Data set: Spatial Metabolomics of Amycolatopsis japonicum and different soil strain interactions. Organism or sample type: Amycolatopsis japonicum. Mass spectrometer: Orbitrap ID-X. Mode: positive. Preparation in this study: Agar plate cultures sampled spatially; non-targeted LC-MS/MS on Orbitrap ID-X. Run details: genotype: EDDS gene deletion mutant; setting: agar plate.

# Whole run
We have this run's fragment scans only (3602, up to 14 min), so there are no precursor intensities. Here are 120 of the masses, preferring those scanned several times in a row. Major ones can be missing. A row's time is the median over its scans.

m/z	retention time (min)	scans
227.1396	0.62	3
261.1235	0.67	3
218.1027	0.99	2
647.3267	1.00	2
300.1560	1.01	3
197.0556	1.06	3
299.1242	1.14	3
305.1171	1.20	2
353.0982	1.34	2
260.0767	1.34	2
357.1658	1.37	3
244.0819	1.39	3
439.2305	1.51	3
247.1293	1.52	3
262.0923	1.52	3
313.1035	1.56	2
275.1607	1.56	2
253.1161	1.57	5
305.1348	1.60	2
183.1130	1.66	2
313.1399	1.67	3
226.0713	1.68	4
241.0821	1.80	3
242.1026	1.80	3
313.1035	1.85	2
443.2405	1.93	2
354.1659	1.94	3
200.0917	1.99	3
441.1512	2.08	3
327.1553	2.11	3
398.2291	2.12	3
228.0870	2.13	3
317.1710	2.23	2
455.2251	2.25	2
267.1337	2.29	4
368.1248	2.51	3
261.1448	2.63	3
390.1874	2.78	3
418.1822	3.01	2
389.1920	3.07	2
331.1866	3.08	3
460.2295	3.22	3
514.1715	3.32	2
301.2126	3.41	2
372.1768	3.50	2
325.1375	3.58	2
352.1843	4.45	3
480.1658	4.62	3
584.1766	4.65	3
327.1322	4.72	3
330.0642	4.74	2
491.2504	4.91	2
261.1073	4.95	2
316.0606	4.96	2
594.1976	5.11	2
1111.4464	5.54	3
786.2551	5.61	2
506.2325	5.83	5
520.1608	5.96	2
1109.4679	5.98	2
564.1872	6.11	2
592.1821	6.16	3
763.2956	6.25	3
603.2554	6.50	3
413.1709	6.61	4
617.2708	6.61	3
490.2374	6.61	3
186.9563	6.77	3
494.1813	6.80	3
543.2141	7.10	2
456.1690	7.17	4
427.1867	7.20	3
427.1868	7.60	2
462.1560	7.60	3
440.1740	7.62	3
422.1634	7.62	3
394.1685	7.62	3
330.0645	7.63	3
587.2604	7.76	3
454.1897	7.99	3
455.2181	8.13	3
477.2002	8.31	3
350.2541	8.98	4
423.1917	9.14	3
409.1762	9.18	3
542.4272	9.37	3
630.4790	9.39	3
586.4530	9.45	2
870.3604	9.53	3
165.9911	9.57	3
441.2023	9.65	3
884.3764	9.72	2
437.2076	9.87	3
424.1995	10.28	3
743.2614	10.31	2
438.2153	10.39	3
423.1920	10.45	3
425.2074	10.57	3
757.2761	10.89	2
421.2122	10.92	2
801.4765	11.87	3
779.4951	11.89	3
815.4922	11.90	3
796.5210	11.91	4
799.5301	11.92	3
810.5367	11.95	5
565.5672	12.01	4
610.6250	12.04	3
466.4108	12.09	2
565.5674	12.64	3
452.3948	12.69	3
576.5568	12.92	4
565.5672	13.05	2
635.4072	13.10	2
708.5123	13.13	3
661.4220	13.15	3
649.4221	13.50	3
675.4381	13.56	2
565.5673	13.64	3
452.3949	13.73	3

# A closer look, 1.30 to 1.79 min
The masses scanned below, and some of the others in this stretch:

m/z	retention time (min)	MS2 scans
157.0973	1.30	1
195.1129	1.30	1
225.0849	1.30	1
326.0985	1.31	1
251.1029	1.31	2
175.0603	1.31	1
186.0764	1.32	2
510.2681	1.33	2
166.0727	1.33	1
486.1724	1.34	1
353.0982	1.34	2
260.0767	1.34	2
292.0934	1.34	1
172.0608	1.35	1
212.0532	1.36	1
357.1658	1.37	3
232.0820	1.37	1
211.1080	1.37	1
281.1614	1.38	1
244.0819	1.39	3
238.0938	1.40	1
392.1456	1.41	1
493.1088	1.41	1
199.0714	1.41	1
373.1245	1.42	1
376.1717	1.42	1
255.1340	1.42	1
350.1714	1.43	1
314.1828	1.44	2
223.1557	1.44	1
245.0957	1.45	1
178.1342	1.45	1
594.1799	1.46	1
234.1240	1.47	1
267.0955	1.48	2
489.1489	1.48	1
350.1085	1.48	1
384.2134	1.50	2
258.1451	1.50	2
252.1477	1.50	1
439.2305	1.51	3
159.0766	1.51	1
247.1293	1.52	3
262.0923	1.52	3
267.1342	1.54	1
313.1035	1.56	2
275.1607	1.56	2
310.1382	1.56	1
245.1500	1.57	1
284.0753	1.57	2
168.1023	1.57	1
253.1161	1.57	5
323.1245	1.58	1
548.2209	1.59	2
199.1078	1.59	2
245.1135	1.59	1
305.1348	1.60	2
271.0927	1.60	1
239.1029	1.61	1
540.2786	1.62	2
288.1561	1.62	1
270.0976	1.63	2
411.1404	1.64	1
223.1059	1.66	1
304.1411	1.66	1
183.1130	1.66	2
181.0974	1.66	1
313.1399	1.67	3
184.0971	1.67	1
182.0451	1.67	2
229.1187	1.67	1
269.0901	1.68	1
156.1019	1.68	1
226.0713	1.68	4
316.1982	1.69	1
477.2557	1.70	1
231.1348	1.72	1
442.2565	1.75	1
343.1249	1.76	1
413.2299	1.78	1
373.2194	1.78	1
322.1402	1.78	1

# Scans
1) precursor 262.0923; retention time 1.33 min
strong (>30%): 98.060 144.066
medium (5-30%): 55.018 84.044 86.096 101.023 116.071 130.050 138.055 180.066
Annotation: The ion is C10H16NO7+. Likely class: Carboxylic acids and derivatives.
Peaks:
  m/z 55.018 C3H3O+
  m/z 84.044 C4H6NO+
  m/z 86.096 C5H12N+
  m/z 98.060 C5H8NO+
  m/z 101.023 C4H5O3+
  m/z 116.071 C5H10NO2+
  m/z 130.050 C5H8NO3+
  m/z 138.055 C7H8NO2+
  m/z 144.066 C6H10NO3+
  m/z 180.066 C9H10NO3+

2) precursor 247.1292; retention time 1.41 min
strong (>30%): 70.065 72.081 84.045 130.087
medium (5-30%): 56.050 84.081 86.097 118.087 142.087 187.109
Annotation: C10H19N2O5+; most likely C10H18N2O5 as [M+H]+. No structure assigned. Likely class: Carboxylic acids and derivatives.
Ranked candidates for C10H18N2O5 [M+H]+:
  gamma-glutamylvaline, CC(C)C(NC(=O)CCC(N)C(=O)O)C(=O)O: 49%
  2-amino-5-[[(1S)-1-carboxybutyl]amino]-5-oxopentanoic acid, CCCC(NC(=O)CCC(N)C(=O)O)C(=O)O: 9%
  H-glu-val-oh, CC(C)C(NC(=O)C(N)CCC(=O)O)C(=O)O: 5%
  none of these: 37%
Peaks:
  m/z 56.050 C3H6N+
  m/z 70.065 C4H8N+
  m/z 72.081 C4H10N+
  m/z 84.045 C4H6NO+
  m/z 84.081 C5H10N+
  m/z 86.097 C5H12N+
  m/z 118.087 C5H12NO2+
  m/z 130.087 C6H12NO2+

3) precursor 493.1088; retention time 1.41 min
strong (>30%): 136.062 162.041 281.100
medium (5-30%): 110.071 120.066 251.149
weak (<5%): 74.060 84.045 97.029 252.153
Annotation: Likely N(6)-threonylcarbamoyladenine 5'-monophosphate, CC(O)C(NC(=O)Nc1ncnc2c1ncn2C1OC(COP(=O)(O)O)C(O)C1O)C(=O)O (C15H21N6O11P, [M+H]+).
Ranked candidates for C15H21N6O11P [M+H]+:
  N(6)-threonylcarbamoyladenine 5'-monophosphate, CC(O)C(NC(=O)Nc1ncnc2c1ncn2C1OC(COP(=O)(O)O)C(O)C1O)C(=O)O: 77%
  none of these: 23%
Peaks:
  m/z 110.071 C5H8N3+
  m/z 120.066 C4H10NO3+ (*NC(C(=O)O)C(C)O)
  m/z 136.062 C5H6N5+ protonated adenine
  m/z 162.041 C6H4N5O+
  m/z 251.149 C12H19N4O2+

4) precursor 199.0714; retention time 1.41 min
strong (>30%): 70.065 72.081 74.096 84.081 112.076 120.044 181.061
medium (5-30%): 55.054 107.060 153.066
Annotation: Ion formula probably C8H11N2O4+.
Peaks:
  m/z 55.054 C4H7+
  m/z 70.065 C4H8N+
  m/z 84.081 C5H10N+
  m/z 107.060 C6H7N2+
  m/z 112.076 C6H10NO+
  m/z 120.044 C7H6NO+
  m/z 153.066 C7H9N2O2+
  m/z 181.061 C8H9N2O3+

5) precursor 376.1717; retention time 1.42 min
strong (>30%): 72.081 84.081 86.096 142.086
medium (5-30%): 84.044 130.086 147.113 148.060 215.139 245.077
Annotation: C15H26N3O8+; most likely C15H25N3O8 as [M+H]+. No structure assigned.
Ranked candidates for C15H25N3O8 [M+H]+:
  Leu-Asp-Glu, CC(C)CC(N)C(=O)NC(CC(=O)O)C(=O)NC(CCC(=O)O)C(=O)O: 18%
  Leu-Glu-Asp, CC(C)CC(N)C(=O)NC(CCC(=O)O)C(=O)NC(CC(=O)O)C(=O)O: 12%
  Asp-Ile-Glu, CCC(C)C(NC(=O)C(N)CC(=O)O)C(=O)NC(CCC(=O)O)C(=O)O: 7%
  Glu-Leu-Asp, CC(C)CC(NC(=O)C(N)CCC(=O)O)C(=O)NC(CC(=O)O)C(=O)O: 5%
  Ile-Glu-Asp, CCC(C)C(N)C(=O)NC(CCC(=O)O)C(=O)NC(CC(=O)O)C(=O)O: 4%
  none of these: 54%
Peaks:
  m/z 72.081 C4H10N+
  m/z 84.044 C4H6NO+
  m/z 84.081 C5H10N+
  m/z 86.096 C5H12N+
  m/z 130.086 C6H12NO2+
  m/z 142.086 C7H12NO2+
  m/z 147.113 C6H15N2O2+
  m/z 148.060 C5H10NO4+
  m/z 215.139 C10H19N2O3+
  m/z 245.077 C9H13N2O6+

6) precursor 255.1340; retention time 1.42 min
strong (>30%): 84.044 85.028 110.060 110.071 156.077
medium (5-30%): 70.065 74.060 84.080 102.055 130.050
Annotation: Ion formula probably C12H19N2O4+.
Peaks:
  m/z 70.065 C4H8N+
  m/z 74.060 C3H8NO+
  m/z 84.044 C4H6NO+
  m/z 84.080 C5H10N+
  m/z 85.028 C4H5O2+
  m/z 102.055 C4H8NO2+
  m/z 110.060 C6H8NO+
  m/z 130.050 C5H8NO3+

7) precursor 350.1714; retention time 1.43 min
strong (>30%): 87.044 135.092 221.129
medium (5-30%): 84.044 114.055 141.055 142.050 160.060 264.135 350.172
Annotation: Ion formula probably C17H24N3O5+. Another ion of the same compound would help confirm this.
Peaks:
  m/z 84.044 C4H6NO+
  m/z 87.044 C4H7O2+
  m/z 114.055 C5H8NO2+
  m/z 135.092 C8H11N2+
  m/z 141.055 C7H9O3+
  m/z 142.050 C6H8NO3+
  m/z 160.060 C6H10NO4+
  m/z 221.129 C12H17N2O2+
  m/z 264.135 C13H18N3O3+
  m/z 350.172 C17H24N3O5+ (precursor)

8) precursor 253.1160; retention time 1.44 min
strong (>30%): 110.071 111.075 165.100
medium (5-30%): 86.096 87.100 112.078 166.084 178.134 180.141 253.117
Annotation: C10H18N2NaO4+; most likely C10H18N2O4 as [M+Na]+. No structure assigned. Likely class: Carboxylic acids and derivatives. This scan alone may not settle the call.
Ranked candidates for C10H18N2O4 [M+Na]+:
  N,N'-Diacetyl-lysine, CC(=O)NCCCCC(NC(C)=O)C(=O)O: 38%
  none of these: 62%
Peaks:
  m/z 86.096 C5H12N+
  m/z 165.100 C7H14N2NaO+
  m/z 166.084 C7H13NNaO2+
  m/z 253.117 C10H18N2NaO4+ (precursor)

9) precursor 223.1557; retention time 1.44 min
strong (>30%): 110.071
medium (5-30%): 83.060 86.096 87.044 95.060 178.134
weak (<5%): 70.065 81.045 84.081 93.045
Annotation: Tentatively 2-amino-N-cyclopentyl-3-(1H-imidazol-5-yl)propanamide, NC(Cc1cnc[nH]1)C(=O)NC1CCCC1 or a related isomer (C11H18N4O, [M+H]+). Likely class: Carboxylic acids and derivatives.
Ranked candidates for C11H18N4O [M+H]+:
  2-amino-N-cyclopentyl-3-(1H-imidazol-5-yl)propanamide, NC(Cc1cnc[nH]1)C(=O)NC1CCCC1: 23%
  2-(cyclopentylamino)-3-(1H-imidazol-5-yl)propanamide, NC(=O)C(Cc1cnc[nH]1)NC1CCCC1: 11%
  2-amino-3-(1H-imidazol-5-yl)-1-piperidin-1-ylpropan-1-one, NC(Cc1cnc[nH]1)C(=O)N1CCCCC1: 5%
  none of these: 61%
Peaks:
  m/z 83.060 C4H7N2+
  m/z 86.096 C5H12N+
  m/z 93.045 C5H5N2+
  m/z 95.060 C5H7N2+
  m/z 110.071 C5H8N3+
  m/z 178.134 C10H16N3+

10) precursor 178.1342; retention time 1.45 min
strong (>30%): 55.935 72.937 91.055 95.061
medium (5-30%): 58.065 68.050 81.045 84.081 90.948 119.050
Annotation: The ion is C10H16N3+. May be an in-source fragment. Some main peaks are unassigned, so the spectrum may be mixed.

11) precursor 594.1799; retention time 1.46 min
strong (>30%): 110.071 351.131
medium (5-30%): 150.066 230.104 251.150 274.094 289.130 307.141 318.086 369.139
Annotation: Small ions: 110.071 C5H8N3+. Often a marker: 110.071 (histidine immonium); isomers are possible. No formula scored well. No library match.

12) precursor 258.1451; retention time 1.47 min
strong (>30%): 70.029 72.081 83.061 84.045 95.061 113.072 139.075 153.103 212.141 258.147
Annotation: Small ions: 95.061 C5H7N2+, 84.045 C4H6NO+, 83.061 C4H7N2+, 72.081 C4H10N+, 70.029 C3H4NO+. Often a marker: 84.045 (glutamate or glutamine fragment); isomers are possible. No formula scored well. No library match.

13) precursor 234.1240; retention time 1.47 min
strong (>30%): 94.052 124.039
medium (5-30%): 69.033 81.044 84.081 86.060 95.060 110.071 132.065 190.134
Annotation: C12H16N3O2+; most likely C12H15N3O2 as [M+H]+. No structure assigned.
Ranked candidates for C12H15N3O2 [M+H]+:
  Pardoprunox, CN1CCN(c2cccc3[nH]c(=O)oc23)CC1: 12%
  none of these: 88%
Peaks:
  m/z 69.033 C4H5O+
  m/z 81.044 C4H5N2+
  m/z 84.081 C5H10N+
  m/z 86.060 C4H8NO+
  m/z 94.052 C5H6N2+•
  m/z 95.060 C5H7N2+
  m/z 110.071 C5H8N3+
  m/z 124.039 C6H6NO2+
  m/z 190.134 C11H16N3+

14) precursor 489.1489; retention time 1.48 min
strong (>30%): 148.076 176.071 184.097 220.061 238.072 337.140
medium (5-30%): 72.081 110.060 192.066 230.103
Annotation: Small ions: 110.060 C6H8NO+, 72.081 C4H10N+. No formula scored well. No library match.

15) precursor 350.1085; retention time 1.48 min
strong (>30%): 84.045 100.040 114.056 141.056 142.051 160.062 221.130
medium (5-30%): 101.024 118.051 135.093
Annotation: C13H20NO10+; most likely C13H19NO10 as [M+H]+. No structure assigned. This scan alone may not settle the call.
Peaks:
  m/z 84.045 C4H6NO+
  m/z 100.040 C4H6NO2+
  m/z 101.024 C4H5O3+
  m/z 114.056 C5H8NO2+
  m/z 118.051 C4H8NO3+

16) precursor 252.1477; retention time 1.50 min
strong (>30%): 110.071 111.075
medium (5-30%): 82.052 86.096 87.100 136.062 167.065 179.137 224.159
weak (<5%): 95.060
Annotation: Small ions: 110.071 C5H8N3+, 86.096 C5H12N+. Often a marker: 110.071 (histidine immonium); isomers are possible. No formula scored well. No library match.

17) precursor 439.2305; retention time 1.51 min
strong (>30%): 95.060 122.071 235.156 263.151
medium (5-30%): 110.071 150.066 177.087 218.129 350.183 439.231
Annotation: Small ions: 122.071 C6H8N3+, 110.071 C5H8N3+, 95.060 C5H7N2+. Often a marker: 110.071 (histidine immonium); isomers are possible. Tentative formulas, best first: C19H31N6O6+, score 0.44. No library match.

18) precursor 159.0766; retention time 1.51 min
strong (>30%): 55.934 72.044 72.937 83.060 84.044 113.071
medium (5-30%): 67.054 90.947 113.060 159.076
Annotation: Ion formula probably C6H11N2O3+.
Peaks:
  m/z 67.054 C5H7+
  m/z 72.044 C3H6NO+
  m/z 83.060 C4H7N2+
  m/z 84.044 C4H6NO+
  m/z 113.071 C5H9N2O+
  m/z 159.076 C6H11N2O3+ (precursor)

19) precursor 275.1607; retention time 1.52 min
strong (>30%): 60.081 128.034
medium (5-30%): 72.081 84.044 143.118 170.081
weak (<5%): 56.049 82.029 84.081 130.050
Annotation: Ion formula probably C12H23N2O5+.
Peaks:
  m/z 60.081 C3H10N+
  m/z 72.081 C4H10N+
  m/z 84.044 C4H6NO+
  m/z 128.034 C5H6NO3+
  m/z 143.118 C7H15N2O+
  m/z 170.081 C8H12NO3+

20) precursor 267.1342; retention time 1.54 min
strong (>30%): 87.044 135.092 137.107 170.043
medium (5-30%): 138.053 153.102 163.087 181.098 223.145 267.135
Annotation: C13H19N2O4+; most likely C13H18N2O4 as [M+H]+. No structure assigned. This scan alone may not settle the call.
Peaks:
  m/z 87.044 C4H7O2+
  m/z 135.092 C8H11N2+
  m/z 137.107 C8H13N2+
  m/z 153.102 C8H13N2O+
  m/z 163.087 C9H11N2O+
  m/z 181.098 C9H13N2O2+
  m/z 223.145 C12H19N2O2+
  m/z 267.135 C13H19N2O4+ (precursor)

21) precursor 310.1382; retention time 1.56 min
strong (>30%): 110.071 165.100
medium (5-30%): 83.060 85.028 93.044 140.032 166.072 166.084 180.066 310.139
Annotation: C12H21N3NaO5+; most likely C12H21N3O5 as [M+Na]+. No structure assigned. This scan alone may not settle the call.
Ranked candidates for C12H21N3O5 [M+Na]+:
  CC(=O)NCCCCC(NC(=O)CNC(C)=O)C(=O)O (in silico): 15%
  none of these: 85%
Peaks:
  m/z 83.060 C4H7N2+
  m/z 85.028 C4H5O2+
  m/z 93.044 C5H5N2+
  m/z 110.071 C5H8N3+
  m/z 140.032 C4H7NNaO3+
  m/z 165.100 C7H14N2NaO+
  m/z 166.072 C5H12NO5+
  m/z 166.084 C7H13NNaO2+
  m/z 180.066 C9H10NO3+
  m/z 310.139 C12H21N3NaO5+ (precursor)

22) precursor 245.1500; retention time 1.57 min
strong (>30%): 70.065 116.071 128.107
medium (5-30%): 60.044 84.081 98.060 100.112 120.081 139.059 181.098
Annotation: C11H21N2O4+; most likely C11H20N2O4 as [M+H]+. No structure assigned. Likely class: Carboxylic acids and derivatives.
Peaks:
  m/z 60.044 C2H6NO+
  m/z 70.065 C4H8N+
  m/z 84.081 C5H10N+
  m/z 98.060 C5H8NO+
  m/z 100.112 C6H14N+
  m/z 116.071 C5H10NO2+
  m/z 120.081 C8H10N+
  m/z 128.107 C7H14NO+
  m/z 181.098 C9H13N2O2+

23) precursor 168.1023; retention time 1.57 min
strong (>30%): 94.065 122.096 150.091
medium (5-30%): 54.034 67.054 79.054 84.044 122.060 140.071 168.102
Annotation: C9H14NO2+; most likely C9H13NO2 as [M+H]+. No structure assigned.
Ranked candidates for C9H13NO2 [M+H]+:
  pyrithyldione, CCC1(CC)C(=O)C=CN=C1O: 24%
  1-ethyl-3-(hydroxymethyl)-6-methylpyridin-2-one, CCn1c(C)ccc(CO)c1=O: 6%
  3-(dimethylamino)-5-ethenyl-5-hydroxycyclopent-2-en-1-one, C=CC1(O)CC(N(C)C)=CC1=O: 5%
  CC1=CC(C2CCCN2)OC1=O: 3%
  none of these: 62%
Peaks:
  m/z 54.034 C3H4N+
  m/z 67.054 C5H7+
  m/z 79.054 C6H7+
  m/z 84.044 C4H6NO+
  m/z 94.065 C6H8N+
  m/z 122.060 C7H8NO+
  m/z 122.096 C8H12N+
  m/z 140.071 C7H10NO2+
  m/z 150.091 C9H12NO+
  m/z 168.102 C9H14NO2+ (precursor)

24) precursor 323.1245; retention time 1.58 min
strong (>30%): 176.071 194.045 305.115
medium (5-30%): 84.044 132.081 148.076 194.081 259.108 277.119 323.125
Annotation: The ion is C15H19N2O6+. Likely class: Carboxylic acids and derivatives.
Peaks:
  m/z 84.044 C4H6NO+
  m/z 132.081 C9H10N+
  m/z 148.076 C9H10NO+
  m/z 176.071 C10H10NO2+
  m/z 194.045 C9H8NO4+
  m/z 194.081 C10H12NO3+
  m/z 259.108 C14H15N2O3+
  m/z 277.119 C14H17N2O4+
  m/z 323.125 C15H19N2O6+ (precursor)

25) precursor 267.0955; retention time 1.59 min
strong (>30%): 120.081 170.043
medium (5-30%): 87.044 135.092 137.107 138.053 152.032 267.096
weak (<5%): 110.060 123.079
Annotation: C10H16N2NaO5+; most likely C10H16N2O5 as [M+Na]+. No structure assigned. Likely class: Carboxylic acids and derivatives. Another ion of the same compound would help confirm this.
Peaks:
  m/z 87.044 C4H7O2+
  m/z 110.060 C6H8NO+
  m/z 120.081 C8H10N+
  m/z 135.092 C8H11N2+
  m/z 137.107 C8H13N2+
  m/z 138.053 C5H9NNaO2+
  m/z 152.032 C5H7NNaO3+
  m/z 170.043 C5H9NNaO4+
  m/z 267.096 C10H16N2NaO5+ (precursor)

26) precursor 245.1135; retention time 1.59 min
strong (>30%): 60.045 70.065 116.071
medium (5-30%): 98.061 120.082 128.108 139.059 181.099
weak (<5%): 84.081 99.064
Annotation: C10H17N2O5+; most likely C10H16N2O5 as [M+H]+. No structure assigned. Likely class: Carboxylic acids and derivatives.
Peaks:
  m/z 60.045 C2H6NO+
  m/z 70.065 C4H8N+
  m/z 84.081 C5H10N+
  m/z 98.061 C5H8NO+
  m/z 116.071 C5H10NO2+
  m/z 120.082 C8H10N+
  m/z 128.108 C7H14NO+
  m/z 139.059 C4H11O5+

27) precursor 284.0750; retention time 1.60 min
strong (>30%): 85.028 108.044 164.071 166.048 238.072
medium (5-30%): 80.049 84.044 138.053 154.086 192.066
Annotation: [M+Na]+ of C10H15NO7; best candidate, uncertain: 2-(3-carboxypropanoylamino)hexanedioic acid, O=C(O)CCCC(NC(=O)CCC(=O)O)C(=O)O. Another ion of the same compound would help confirm this.
Peaks:
  m/z 80.049 C5H6N+
  m/z 84.044 C4H6NO+
  m/z 85.028 C4H5O2+
  m/z 108.044 C6H6NO+
  m/z 138.053 C5H9NNaO2+
  m/z 154.086 C8H12NO2+
  m/z 164.071 C9H10NO2+
  m/z 166.048 C6H9NNaO3+
  m/z 192.066 C10H10NO3+

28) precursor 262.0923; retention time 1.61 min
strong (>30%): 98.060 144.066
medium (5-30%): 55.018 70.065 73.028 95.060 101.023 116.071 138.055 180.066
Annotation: The ion is C10H16NO7+. Likely class: Carboxylic acids and derivatives.
Peaks:
  m/z 55.018 C3H3O+
  m/z 70.065 C4H8N+
  m/z 73.028 C3H5O2+
  m/z 98.060 C5H8NO+
  m/z 101.023 C4H5O3+
  m/z 116.071 C5H10NO2+
  m/z 138.055 C7H8NO2+
  m/z 144.066 C6H10NO3+
  m/z 180.066 C9H10NO3+

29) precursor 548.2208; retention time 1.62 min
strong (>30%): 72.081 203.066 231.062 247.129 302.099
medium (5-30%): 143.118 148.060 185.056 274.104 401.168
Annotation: C21H34N5O12+; most likely C21H33N5O12 as [M+H]+. No structure assigned. Likely class: Polypeptides.
Ranked candidates for C21H33N5O12 [M+H]+:
  CC(NC(=O)C(CC(=O)O)NC(=O)C(N)CC(=O)O)C(=O)NC(C(=O)NC(CCC(=O)O)C(=O)O)C(C)C (in silico): 16%
  none of these: 84%
Peaks:
  m/z 72.081 C4H10N+
  m/z 143.118 C7H15N2O+
  m/z 148.060 C5H10NO4+
  m/z 185.056 C7H9N2O4+
  m/z 203.066 C7H11N2O5+
  m/z 231.062 C8H11N2O6+
  m/z 247.129 C10H19N2O5+
  m/z 274.104 C10H16N3O6+
  m/z 302.099 C13H18O8+•
  m/z 401.168 C16H25N4O8+

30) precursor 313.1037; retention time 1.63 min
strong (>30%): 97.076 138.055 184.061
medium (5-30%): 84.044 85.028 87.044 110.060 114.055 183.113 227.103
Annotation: Ion formula probably C13H17N2O7+. Likely class: Carboxylic acids and derivatives.
Peaks:
  m/z 84.044 C4H6NO+
  m/z 85.028 C4H5O2+
  m/z 87.044 C4H7O2+
  m/z 97.076 C5H9N2+
  m/z 110.060 C6H8NO+
  m/z 114.055 C5H8NO2+
  m/z 138.055 C7H8NO2+
  m/z 183.113 C9H15N2O2+
  m/z 184.061 C8H10NO4+
  m/z 227.103 C10H15N2O4+

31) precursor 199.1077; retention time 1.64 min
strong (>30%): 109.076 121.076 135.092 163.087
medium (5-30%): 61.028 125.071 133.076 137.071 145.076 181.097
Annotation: C9H15N2O3+; most likely C9H14N2O3 as [M+H]+. No structure assigned. Likely class: Diazines.
Ranked candidates for C9H14N2O3 [M+H]+:
  4-(6-methylpyrazin-2-yl)butane-1,2,3-triol, Cc1cncc(CC(O)C(O)CO)n1: 16%
  2-Methyl-3-(2',3',4'-trihydroxybutyl)pyrazine, Cc1nccnc1CC(O)C(O)CO: 13%
  none of these: 71%
Peaks:
  m/z 61.028 C2H5O2+
  m/z 109.076 C6H9N2+
  m/z 121.076 C7H9N2+
  m/z 125.071 C6H9N2O+
  m/z 133.076 C8H9N2+
  m/z 135.092 C8H11N2+
  m/z 137.071 C7H9N2O+
  m/z 145.076 C9H9N2+
  m/z 163.087 C9H11N2O+
  m/z 181.097 C9H13N2O2+

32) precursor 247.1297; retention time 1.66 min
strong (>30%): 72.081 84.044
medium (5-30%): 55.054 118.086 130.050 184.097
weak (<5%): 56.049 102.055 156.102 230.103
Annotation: The ion is C10H19N2O5+. Likely class: Carboxylic acids and derivatives.
Peaks:
  m/z 55.054 C4H7+
  m/z 72.081 C4H10N+
  m/z 84.044 C4H6NO+
  m/z 118.086 C5H12NO2+
  m/z 130.050 C5H8NO3+
  m/z 156.102 C8H14NO2+
  m/z 184.097 C9H14NO3+

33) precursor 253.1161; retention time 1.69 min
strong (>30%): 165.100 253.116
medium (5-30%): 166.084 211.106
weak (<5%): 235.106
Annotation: Likely N,N'-Diacetyl-lysine, CC(=O)NCCCCC(NC(C)=O)C(=O)O (C10H18N2O4, [M+Na]+). Likely class: Carboxylic acids and derivatives.
Ranked candidates for C10H18N2O4 [M+Na]+:
  N,N'-Diacetyl-lysine, CC(=O)NCCCCC(NC(C)=O)C(=O)O: 80%
  none of these: 20%
Peaks:
  m/z 165.100 C7H14N2NaO+
  m/z 166.084 C7H13NNaO2+
  m/z 211.106 C8H16N2NaO3+
  m/z 253.116 C10H18N2NaO4+ (precursor)

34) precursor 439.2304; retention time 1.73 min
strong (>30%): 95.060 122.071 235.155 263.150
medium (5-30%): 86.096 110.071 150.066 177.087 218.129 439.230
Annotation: Small ions: 122.071 C6H8N3+, 110.071 C5H8N3+, 95.060 C5H7N2+, 86.096 C5H12N+. Tentative formulas, best first: C19H31N6O6+, score 0.50. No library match.

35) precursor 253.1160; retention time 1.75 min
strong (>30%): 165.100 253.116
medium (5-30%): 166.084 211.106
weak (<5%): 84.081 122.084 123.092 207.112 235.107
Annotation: Likely N,N'-Diacetyl-lysine, CC(=O)NCCCCC(NC(C)=O)C(=O)O (C10H18N2O4, [M+Na]+). Likely class: Carboxylic acids and derivatives.
Ranked candidates for C10H18N2O4 [M+Na]+:
  N,N'-Diacetyl-lysine, CC(=O)NCCCCC(NC(C)=O)C(=O)O: 80%
  none of these: 20%
Peaks:
  m/z 165.100 C7H14N2NaO+
  m/z 166.084 C7H13NNaO2+
  m/z 211.106 C8H16N2NaO3+
  m/z 253.116 C10H18N2NaO4+ (precursor)

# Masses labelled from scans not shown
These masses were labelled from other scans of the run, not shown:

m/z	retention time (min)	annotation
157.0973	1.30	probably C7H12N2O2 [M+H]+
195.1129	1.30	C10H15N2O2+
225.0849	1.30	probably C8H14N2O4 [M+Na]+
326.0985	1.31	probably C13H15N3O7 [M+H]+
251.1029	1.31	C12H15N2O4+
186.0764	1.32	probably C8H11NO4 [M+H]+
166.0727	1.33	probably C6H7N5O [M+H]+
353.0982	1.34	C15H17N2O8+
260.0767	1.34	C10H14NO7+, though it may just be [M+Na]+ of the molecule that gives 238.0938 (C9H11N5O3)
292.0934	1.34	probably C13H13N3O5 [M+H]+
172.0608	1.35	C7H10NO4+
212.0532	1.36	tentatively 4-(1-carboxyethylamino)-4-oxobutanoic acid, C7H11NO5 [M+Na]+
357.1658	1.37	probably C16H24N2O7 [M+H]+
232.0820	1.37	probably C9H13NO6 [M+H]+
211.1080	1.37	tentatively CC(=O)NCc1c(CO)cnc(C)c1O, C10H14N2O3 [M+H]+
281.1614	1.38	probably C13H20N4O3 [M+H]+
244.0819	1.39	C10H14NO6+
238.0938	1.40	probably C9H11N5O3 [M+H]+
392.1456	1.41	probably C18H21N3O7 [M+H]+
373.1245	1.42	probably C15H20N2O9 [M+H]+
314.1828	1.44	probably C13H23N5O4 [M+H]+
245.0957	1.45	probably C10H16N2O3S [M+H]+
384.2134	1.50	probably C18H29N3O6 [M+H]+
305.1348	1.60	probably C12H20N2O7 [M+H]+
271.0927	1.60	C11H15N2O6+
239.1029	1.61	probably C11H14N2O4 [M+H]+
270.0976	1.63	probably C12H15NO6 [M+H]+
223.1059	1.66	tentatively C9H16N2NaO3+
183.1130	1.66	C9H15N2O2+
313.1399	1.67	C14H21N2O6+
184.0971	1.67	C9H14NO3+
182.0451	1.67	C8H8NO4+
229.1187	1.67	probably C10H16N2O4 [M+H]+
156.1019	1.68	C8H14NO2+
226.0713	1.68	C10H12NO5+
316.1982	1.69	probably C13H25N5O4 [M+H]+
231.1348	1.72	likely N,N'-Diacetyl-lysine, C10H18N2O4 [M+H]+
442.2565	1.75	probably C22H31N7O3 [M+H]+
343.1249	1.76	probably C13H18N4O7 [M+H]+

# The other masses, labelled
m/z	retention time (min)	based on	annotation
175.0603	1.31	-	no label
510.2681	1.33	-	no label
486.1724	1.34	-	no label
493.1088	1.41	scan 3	likely N(6)-threonylcarbamoyladenine 5'-monophosphate, C15H21N6O11P [M+H]+
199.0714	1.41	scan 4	tentatively C8H11N2O4+
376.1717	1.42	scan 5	probably C15H25N3O8 [M+H]+
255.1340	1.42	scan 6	tentatively C12H19N2O4+
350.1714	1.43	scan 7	tentatively C17H24N3O5+
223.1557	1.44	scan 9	tentatively 2-amino-N-cyclopentyl-3-(1H-imidazol-5-yl)propanamide or an isomer, C11H18N4O [M+H]+
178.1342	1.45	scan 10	probably C10H16N3+ (the spectrum may be mixed)
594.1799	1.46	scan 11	no label
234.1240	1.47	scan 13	probably C12H15N3O2 [M+H]+
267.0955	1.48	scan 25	probably C10H16N2O5 [M+Na]+
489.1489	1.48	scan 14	no label
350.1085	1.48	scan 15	probably C13H19NO10 [M+H]+
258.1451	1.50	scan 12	no label
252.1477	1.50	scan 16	no label
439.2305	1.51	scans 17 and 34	no label
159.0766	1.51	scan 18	tentatively C6H11N2O3+
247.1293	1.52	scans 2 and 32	probably C10H18N2O5 [M+H]+
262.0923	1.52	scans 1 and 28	C10H16NO7+
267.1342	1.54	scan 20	probably C13H18N2O4 [M+H]+
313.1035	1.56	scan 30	tentatively C13H17N2O7+
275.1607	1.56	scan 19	tentatively C12H23N2O5+
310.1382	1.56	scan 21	probably C12H21N3O5 [M+Na]+
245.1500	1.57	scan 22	probably C11H20N2O4 [M+H]+
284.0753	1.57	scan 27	tentatively 2-(3-carboxypropanoylamino)hexanedioic acid, C10H15NO7 [M+Na]+
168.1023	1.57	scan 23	probably C9H13NO2 [M+H]+
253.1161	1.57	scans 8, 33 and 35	likely N,N'-Diacetyl-lysine, C10H18N2O4 [M+Na]+
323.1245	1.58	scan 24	C15H19N2O6+
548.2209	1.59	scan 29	probably C21H33N5O12 [M+H]+
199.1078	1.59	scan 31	probably C9H14N2O3 [M+H]+
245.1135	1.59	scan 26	probably C10H16N2O5 [M+H]+
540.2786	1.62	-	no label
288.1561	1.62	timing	probably [M+H]+ of the molecule that gives 310.1382 (C12H21N3O5)
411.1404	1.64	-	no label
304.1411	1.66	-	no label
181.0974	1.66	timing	probably [M+H-H2O]+ of the molecule that gives 199.1078 (C9H14N2O3)
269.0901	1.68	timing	probably [M+K]+ of the molecule that gives 231.1348 (likely N,N'-Diacetyl-lysine)
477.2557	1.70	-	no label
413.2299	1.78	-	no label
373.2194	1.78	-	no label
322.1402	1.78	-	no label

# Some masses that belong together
- At 1.56 min, 2 masses probably come from one molecule, C12H21N3O5: 310.1382 [M+Na]+ and 288.1561 [M+H]+.
- At 1.59 min, 2 masses probably come from one molecule, C9H14N2O3: 199.1078 [M+H]+ and 181.0974 [M+H-H2O]+.
- At 1.72 min, 2 masses probably come from one molecule, likely N,N'-Diacetyl-lysine (C10H18N2O4): 231.1348 [M+H]+ and 269.0901 [M+K]+.